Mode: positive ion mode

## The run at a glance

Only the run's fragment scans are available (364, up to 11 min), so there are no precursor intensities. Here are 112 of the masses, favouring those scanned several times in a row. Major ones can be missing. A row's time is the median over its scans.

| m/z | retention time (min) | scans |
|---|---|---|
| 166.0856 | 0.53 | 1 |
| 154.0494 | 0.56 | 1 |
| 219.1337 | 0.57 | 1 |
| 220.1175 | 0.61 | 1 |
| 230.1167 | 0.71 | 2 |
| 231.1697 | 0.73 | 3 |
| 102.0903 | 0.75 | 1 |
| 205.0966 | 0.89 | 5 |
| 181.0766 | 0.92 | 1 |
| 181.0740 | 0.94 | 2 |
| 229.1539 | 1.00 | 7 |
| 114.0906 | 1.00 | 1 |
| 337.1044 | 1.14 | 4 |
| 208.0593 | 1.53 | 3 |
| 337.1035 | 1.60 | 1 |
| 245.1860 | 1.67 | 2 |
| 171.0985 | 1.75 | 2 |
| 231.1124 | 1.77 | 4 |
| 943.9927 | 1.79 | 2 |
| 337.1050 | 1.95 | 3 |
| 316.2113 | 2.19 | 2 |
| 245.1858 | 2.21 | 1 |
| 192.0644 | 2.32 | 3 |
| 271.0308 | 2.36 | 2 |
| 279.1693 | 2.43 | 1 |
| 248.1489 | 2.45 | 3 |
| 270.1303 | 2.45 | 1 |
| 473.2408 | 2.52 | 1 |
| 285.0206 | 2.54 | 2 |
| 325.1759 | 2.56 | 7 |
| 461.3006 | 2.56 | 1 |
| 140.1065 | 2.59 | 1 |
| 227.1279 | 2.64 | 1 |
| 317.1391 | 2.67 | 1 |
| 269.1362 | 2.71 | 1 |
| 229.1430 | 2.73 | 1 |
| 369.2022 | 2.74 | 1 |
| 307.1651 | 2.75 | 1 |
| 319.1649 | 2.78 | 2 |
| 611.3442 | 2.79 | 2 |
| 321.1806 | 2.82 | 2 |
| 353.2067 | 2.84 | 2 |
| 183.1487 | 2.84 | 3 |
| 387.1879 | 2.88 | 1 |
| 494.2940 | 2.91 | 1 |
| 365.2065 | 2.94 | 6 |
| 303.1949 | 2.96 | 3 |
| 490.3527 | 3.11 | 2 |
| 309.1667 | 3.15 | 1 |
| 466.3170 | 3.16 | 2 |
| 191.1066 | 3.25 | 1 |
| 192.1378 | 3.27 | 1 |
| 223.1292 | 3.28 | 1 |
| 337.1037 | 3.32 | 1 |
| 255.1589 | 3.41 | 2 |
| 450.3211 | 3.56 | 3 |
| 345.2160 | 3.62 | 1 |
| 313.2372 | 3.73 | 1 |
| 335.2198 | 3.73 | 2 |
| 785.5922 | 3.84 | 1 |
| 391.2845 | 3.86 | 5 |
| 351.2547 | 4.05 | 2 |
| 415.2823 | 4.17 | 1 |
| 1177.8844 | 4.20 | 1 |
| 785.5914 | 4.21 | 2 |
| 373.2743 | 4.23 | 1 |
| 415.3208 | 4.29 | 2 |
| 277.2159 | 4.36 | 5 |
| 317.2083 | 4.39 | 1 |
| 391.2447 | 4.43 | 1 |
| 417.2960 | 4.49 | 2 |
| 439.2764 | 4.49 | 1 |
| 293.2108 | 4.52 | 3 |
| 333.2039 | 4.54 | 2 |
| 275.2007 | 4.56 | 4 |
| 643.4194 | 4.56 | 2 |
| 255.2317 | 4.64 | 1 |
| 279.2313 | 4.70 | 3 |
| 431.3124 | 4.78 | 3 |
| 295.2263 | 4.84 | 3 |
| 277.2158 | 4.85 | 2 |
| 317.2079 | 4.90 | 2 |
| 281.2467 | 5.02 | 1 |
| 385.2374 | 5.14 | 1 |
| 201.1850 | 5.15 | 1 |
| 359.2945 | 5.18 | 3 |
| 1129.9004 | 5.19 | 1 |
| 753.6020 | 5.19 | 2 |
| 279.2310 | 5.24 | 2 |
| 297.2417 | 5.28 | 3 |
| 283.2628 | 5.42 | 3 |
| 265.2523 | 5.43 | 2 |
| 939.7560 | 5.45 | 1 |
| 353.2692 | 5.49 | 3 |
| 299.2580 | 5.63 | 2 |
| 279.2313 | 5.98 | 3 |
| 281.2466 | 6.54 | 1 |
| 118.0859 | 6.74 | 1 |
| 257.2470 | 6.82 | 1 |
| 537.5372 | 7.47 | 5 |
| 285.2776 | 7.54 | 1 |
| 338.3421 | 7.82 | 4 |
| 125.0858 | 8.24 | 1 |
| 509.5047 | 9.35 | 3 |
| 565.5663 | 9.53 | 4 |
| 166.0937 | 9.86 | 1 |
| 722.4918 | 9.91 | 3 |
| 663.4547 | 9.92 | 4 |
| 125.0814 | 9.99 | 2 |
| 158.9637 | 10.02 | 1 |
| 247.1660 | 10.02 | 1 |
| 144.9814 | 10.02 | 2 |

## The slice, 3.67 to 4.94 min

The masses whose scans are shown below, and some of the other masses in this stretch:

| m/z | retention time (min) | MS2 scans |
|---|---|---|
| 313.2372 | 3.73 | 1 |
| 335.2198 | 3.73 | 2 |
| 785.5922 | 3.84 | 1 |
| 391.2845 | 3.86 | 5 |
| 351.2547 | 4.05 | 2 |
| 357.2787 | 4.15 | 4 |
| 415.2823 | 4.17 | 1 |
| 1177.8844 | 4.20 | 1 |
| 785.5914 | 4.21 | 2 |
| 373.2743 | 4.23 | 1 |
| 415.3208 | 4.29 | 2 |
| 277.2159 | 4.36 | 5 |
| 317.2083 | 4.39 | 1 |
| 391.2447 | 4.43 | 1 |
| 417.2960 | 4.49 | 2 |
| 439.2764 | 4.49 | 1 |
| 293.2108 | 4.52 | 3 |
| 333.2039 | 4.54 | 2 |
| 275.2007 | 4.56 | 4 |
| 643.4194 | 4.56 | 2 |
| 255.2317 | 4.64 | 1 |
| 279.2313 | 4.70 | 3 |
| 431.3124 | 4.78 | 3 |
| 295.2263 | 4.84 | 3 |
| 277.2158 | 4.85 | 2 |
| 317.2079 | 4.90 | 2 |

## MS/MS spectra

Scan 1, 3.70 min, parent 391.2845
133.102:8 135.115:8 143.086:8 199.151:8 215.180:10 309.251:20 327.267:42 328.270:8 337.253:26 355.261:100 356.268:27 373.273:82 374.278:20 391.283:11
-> [M+H]+ of C24H38O4; a weak lead is 12-Ketolithocholic acid, CC(CCC(=O)O)C1CCC2C3CCC4CC(O)CCC4(C)C3CC(=O)C12C or something close to it. Likely class: Steroids and steroid derivatives.
Possible structures for C24H38O4 [M+H]+ (probability):
  12-Ketolithocholic acid, CC(CCC(=O)O)C1CCC2C3CCC4CC(O)CCC4(C)C3CC(=O)C12C (0.23)
  3beta-Hydroxy-11-oxo-5beta-cholan-24-oic Acid, CC(CCC(=O)O)C1CCC2C3CCC4CC(O)CCC4(C)C3C(=O)CC12C (0.08)
  3a,7k-chenodeoxy-cholic-acid, CC(CCC(=O)O)C1CCC2C3C(=O)CC4CC(O)CCC4(C)C3CCC12C (0.05)
  not listed (0.64)

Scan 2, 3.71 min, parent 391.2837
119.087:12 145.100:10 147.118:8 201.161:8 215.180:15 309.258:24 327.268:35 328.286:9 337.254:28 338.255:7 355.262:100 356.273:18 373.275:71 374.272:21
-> Ion formula C24H39O4+; adduct and structure open.

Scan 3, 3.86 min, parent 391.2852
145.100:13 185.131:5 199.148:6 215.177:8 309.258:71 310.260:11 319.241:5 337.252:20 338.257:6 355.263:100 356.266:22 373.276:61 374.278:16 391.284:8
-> Neutral formula C24H38O4 ([M+H]+); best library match 12-Ketolithocholic acid, SMILES CC(CCC(=O)O)C1CCC2C3CCC4CC(O)CCC4(C)C3CC(=O)C12C.

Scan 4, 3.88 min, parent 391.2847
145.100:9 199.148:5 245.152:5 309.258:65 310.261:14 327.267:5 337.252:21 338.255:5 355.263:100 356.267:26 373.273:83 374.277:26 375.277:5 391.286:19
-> Putatively 12-Ketolithocholic acid (C24H38O4, [M+H]+): OC1CCC2(C)C(CCC3C2CC(=O)C2(C)C(C(C)CCC(=O)O)CCC32)C1

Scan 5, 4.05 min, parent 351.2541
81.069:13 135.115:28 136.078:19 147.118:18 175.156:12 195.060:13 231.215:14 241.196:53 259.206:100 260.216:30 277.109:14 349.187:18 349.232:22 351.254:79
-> Best ion formula, uncertain: C21H35O4+.

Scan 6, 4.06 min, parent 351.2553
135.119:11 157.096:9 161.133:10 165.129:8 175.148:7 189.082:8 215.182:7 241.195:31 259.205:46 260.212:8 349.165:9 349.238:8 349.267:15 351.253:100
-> Best ion formula, uncertain: C21H35O4+. This scan alone may not settle the call.

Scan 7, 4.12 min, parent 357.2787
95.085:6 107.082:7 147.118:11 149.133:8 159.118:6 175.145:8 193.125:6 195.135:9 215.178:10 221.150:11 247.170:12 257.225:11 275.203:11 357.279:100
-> Ion formula C24H37O2+; adduct and structure open.

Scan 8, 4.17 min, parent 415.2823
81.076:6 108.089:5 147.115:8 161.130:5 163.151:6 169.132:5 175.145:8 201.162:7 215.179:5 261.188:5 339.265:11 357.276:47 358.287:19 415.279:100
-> Likely formula C24H40O4 ([M+Na]+, ion C24H40NaO4+). Likely class: Steroids and steroid derivatives.
Possible structures for C24H40O4 [M+Na]+ (probability):
  Deoxycholic acid, CC(CCC(=O)O)C1CCC2C3CCC4CC(O)CCC4(C)C3CC(O)C12C (0.20)
  CC(CCC(=O)O)C1CCC2C3CCC4CC(O)CCC4(C)C3C(O)CC12C (0.12)
  1beta,3alpha-Dihydroxy-5beta-cholan-24-oic Acid, CC(CCC(=O)O)C1CCC2C3CCC4CC(O)CC(O)C4(C)C3CCC12C (0.11)
  ChenoDeoxyCholic acid, CC(CCC(=O)O)C1CCC2C3C(O)CC4CC(O)CCC4(C)C3CCC12C (0.11)
  Hyodeoxycholic acid, CC(CCC(=O)O)C1CCC2C3CC(O)C4CC(O)CCC4(C)C3CCC12C (0.07)
  not listed (0.39)

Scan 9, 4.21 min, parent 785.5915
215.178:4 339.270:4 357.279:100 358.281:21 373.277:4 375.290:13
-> Appears at about the same time as scan 8, and the two masses fit one molecule, C24H40O4, as [M+Na]+ there and [2M+H]+ here. That would make the ion C48H81O8+.

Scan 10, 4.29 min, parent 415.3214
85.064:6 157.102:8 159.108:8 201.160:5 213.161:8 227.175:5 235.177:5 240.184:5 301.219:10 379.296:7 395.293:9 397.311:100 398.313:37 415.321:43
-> Likely formula C27H42O3 ([M+H]+, ion C27H43O3+).

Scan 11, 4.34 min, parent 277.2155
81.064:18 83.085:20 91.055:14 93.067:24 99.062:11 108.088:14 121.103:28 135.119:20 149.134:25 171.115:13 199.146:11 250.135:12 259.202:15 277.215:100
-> Ion formula C18H29O2+; adduct and structure open.

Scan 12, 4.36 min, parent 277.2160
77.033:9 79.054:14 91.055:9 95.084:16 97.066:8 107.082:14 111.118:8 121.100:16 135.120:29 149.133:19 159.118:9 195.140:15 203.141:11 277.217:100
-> Ion formula C18H29O2+; adduct and structure open.

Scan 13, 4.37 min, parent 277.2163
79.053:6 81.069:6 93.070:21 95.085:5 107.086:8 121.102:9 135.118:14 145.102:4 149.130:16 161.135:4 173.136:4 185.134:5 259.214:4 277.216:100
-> Ion formula C18H29O2+; adduct and structure open. This scan alone may not settle the call.

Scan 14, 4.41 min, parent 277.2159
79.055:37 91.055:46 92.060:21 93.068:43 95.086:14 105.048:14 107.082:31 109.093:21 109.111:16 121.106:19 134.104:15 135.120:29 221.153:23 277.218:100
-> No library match. Formula: undetermined. Neutral losses: C4H8 to 221.153. Small ions: 95.086 C7H11+, 91.055 C7H7+, 79.055 C6H7+.

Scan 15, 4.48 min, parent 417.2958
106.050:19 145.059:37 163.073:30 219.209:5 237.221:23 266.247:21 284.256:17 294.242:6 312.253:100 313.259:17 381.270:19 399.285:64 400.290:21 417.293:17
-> Likely formula C21H40N2O6 ([M+H]+, ion C21H41N2O6+).
Possible structures for C21H40N2O6 [M+H]+ (probability):
  CCCCCCCCCCCCCC(O)CC(=O)NCC(=O)NC(CO)C(=O)O (in silico) (0.20)
  CC(C)CCCCCCCCCCC(O)CC(=O)NCC(=O)NC(CO)C(=O)O (in silico) (0.04)
  not listed (0.76)

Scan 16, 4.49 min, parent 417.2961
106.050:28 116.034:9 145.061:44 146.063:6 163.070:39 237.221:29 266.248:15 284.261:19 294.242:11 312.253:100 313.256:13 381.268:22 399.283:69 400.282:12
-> Likely formula C21H40N2O6 ([M+H]+, ion C21H41N2O6+). Likely class: Carboxylic acids and derivatives.
Possible structures for C21H40N2O6 [M+H]+ (probability):
  CCCCCCCCCCCCCC(O)CC(=O)NCC(=O)NC(CO)C(=O)O (in silico) (0.20)
  CC(C)CCCCCCCCCCC(O)CC(=O)NCC(=O)NC(CO)C(=O)O (in silico) (0.04)
  not listed (0.76)

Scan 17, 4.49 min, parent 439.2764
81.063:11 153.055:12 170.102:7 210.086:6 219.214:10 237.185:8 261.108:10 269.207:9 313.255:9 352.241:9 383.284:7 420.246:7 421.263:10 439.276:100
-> Elutes with scan 15, and together they fit one molecule, C21H40N2O6, as [M+H]+ there and [M+Na]+ here. The ion is then C21H40N2NaO6+.

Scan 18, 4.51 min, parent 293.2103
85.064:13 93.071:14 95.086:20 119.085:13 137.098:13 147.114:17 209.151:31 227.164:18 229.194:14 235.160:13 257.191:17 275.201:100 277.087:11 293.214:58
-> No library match. Formula: undetermined. Neutral losses: CH2O2 + H2O to 229.194. Small ions: 119.085 C9H11+, 95.086 C7H11+, 93.071 C7H9+.

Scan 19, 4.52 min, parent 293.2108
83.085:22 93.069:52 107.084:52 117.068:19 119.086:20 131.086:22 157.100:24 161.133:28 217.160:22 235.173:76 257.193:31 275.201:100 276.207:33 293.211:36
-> Ion formula C18H29O3+; adduct and structure open.

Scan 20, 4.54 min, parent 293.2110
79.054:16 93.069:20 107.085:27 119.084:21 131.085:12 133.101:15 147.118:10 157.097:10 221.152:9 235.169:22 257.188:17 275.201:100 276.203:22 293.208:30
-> Ion formula C18H29O3+; adduct and structure open.

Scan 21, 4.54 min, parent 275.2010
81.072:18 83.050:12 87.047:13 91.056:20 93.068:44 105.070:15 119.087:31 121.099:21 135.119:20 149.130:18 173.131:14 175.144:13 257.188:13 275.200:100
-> Ion formula C18H27O2+; adduct and structure open. This scan alone may not settle the call. Some main peaks are unassigned, so the spectrum may be mixed.

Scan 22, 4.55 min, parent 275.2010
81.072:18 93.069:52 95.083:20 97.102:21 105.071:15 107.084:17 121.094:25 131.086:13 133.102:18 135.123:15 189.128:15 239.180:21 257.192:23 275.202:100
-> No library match. Formula: undetermined. Neutral losses: 2 H2O to 239.180. Small ions: 133.102 C10H13+, 131.086 C10H11+, 97.102 C7H13+.

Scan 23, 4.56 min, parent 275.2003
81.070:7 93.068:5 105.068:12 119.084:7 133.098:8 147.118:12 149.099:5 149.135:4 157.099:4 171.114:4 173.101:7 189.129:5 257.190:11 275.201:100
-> Ion formula C18H27O2+; adduct and structure open.

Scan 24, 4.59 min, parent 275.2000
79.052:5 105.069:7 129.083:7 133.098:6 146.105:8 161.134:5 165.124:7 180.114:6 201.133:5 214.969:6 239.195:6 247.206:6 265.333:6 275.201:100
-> Ion formula C18H27O2+; adduct and structure open. This scan alone may not settle the call.

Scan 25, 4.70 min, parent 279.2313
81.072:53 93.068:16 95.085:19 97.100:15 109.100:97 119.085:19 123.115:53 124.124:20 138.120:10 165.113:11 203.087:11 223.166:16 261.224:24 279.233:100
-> Ion formula C18H31O2+; adduct and structure open. This scan alone may not settle the call. Some main peaks are unassigned, so the spectrum may be mixed.

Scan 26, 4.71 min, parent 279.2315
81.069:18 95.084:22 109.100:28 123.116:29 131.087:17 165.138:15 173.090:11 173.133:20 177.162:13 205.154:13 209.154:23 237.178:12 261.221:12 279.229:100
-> Ion formula C18H31O2+; adduct and structure open.

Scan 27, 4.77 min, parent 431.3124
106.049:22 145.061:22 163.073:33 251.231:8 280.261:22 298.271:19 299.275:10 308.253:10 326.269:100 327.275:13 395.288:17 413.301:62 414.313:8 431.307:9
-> Likely formula C22H42N2O6 ([M+H]+, ion C22H43N2O6+).
Possible structures for C22H42N2O6 [M+H]+ (probability):
  N-3-hydroxy-13-methyl-hexadecanoyl glycyl-serine, CC(C)CCCCCCCCCCCC(O)CC(=O)NCC(=O)NC(CO)C(=O)O (0.46)
  CCCCCCCCCCCCCCC(O)CC(=O)NCC(=O)NC(CO)C(=O)O (in silico) (0.04)
  not listed (0.50)

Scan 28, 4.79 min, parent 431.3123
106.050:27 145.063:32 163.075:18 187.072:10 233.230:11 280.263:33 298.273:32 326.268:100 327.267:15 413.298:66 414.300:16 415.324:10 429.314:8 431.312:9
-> Likely formula C22H42N2O6 ([M+H]+, ion C22H43N2O6+). Likely class: Carboxylic acids and derivatives.
Possible structures for C22H42N2O6 [M+H]+ (probability):
  N-3-hydroxy-13-methyl-hexadecanoyl glycyl-serine, CC(C)CCCCCCCCCCCC(O)CC(=O)NCC(=O)NC(CO)C(=O)O (0.46)
  CCCCCCCCCCCCCCC(O)CC(=O)NCC(=O)NC(CO)C(=O)O (in silico) (0.04)
  not listed (0.50)

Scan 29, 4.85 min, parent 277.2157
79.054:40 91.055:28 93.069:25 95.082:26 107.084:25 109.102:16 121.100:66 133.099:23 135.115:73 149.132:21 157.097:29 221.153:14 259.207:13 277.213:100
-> Ion formula C18H29O2+; adduct and structure open.

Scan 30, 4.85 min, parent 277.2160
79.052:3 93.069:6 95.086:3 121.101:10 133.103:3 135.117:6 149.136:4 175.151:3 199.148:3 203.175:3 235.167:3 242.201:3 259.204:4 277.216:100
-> Ion formula C18H29O2+; adduct and structure open.

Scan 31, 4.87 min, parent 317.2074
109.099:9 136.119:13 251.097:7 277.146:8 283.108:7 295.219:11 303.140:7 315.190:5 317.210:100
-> Ion formula C18H30NaO3+; adduct and structure open. Another ion of the same compound would help confirm this.

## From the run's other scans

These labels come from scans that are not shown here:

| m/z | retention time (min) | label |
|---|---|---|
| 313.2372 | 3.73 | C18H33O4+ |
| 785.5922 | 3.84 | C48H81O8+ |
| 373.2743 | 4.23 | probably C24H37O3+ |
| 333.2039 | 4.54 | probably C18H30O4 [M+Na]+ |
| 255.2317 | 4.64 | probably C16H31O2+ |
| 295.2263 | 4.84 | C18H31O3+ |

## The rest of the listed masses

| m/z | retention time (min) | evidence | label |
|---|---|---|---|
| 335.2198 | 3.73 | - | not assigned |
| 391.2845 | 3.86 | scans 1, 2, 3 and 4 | putatively 12-Ketolithocholic acid, C24H38O4 [M+H]+ |
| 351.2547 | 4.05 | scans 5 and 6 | tentatively C21H35O4+ |
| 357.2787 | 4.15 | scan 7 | probably C24H37O2+ |
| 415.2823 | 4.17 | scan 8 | probably C24H40O4 [M+Na]+ |
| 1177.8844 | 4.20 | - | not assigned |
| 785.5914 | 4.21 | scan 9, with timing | probably [2M+H]+ of the molecule that gives 415.2823 (C24H40O4) |
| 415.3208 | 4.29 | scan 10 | probably C27H42O3 [M+H]+ |
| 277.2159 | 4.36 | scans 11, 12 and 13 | probably C18H29O2+ |
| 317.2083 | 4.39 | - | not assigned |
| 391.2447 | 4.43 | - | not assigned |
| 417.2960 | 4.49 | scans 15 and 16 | probably C21H40N2O6 [M+H]+ |
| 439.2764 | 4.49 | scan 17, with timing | probably [M+Na]+ of the molecule that gives 417.2960 (C21H40N2O6) |
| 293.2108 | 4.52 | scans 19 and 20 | probably C18H29O3+ |
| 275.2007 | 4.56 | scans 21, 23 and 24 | probably C18H27O2+ (the spectrum may be mixed) |
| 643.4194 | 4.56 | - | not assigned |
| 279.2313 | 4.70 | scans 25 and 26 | probably C18H31O2+ (the spectrum may be mixed) |
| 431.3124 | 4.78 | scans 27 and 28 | probably C22H42N2O6 [M+H]+ |
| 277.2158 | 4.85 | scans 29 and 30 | probably C18H29O2+ |
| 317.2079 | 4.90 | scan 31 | probably C18H30NaO3+ |

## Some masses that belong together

- At 4.17 min, 2 masses probably come from one molecule, C24H40O4: 415.2823 [M+Na]+ and 785.5914 [2M+H]+.
- At 4.49 min, 2 masses probably come from one molecule, C21H40N2O6: 417.2960 [M+H]+ and 439.2764 [M+Na]+.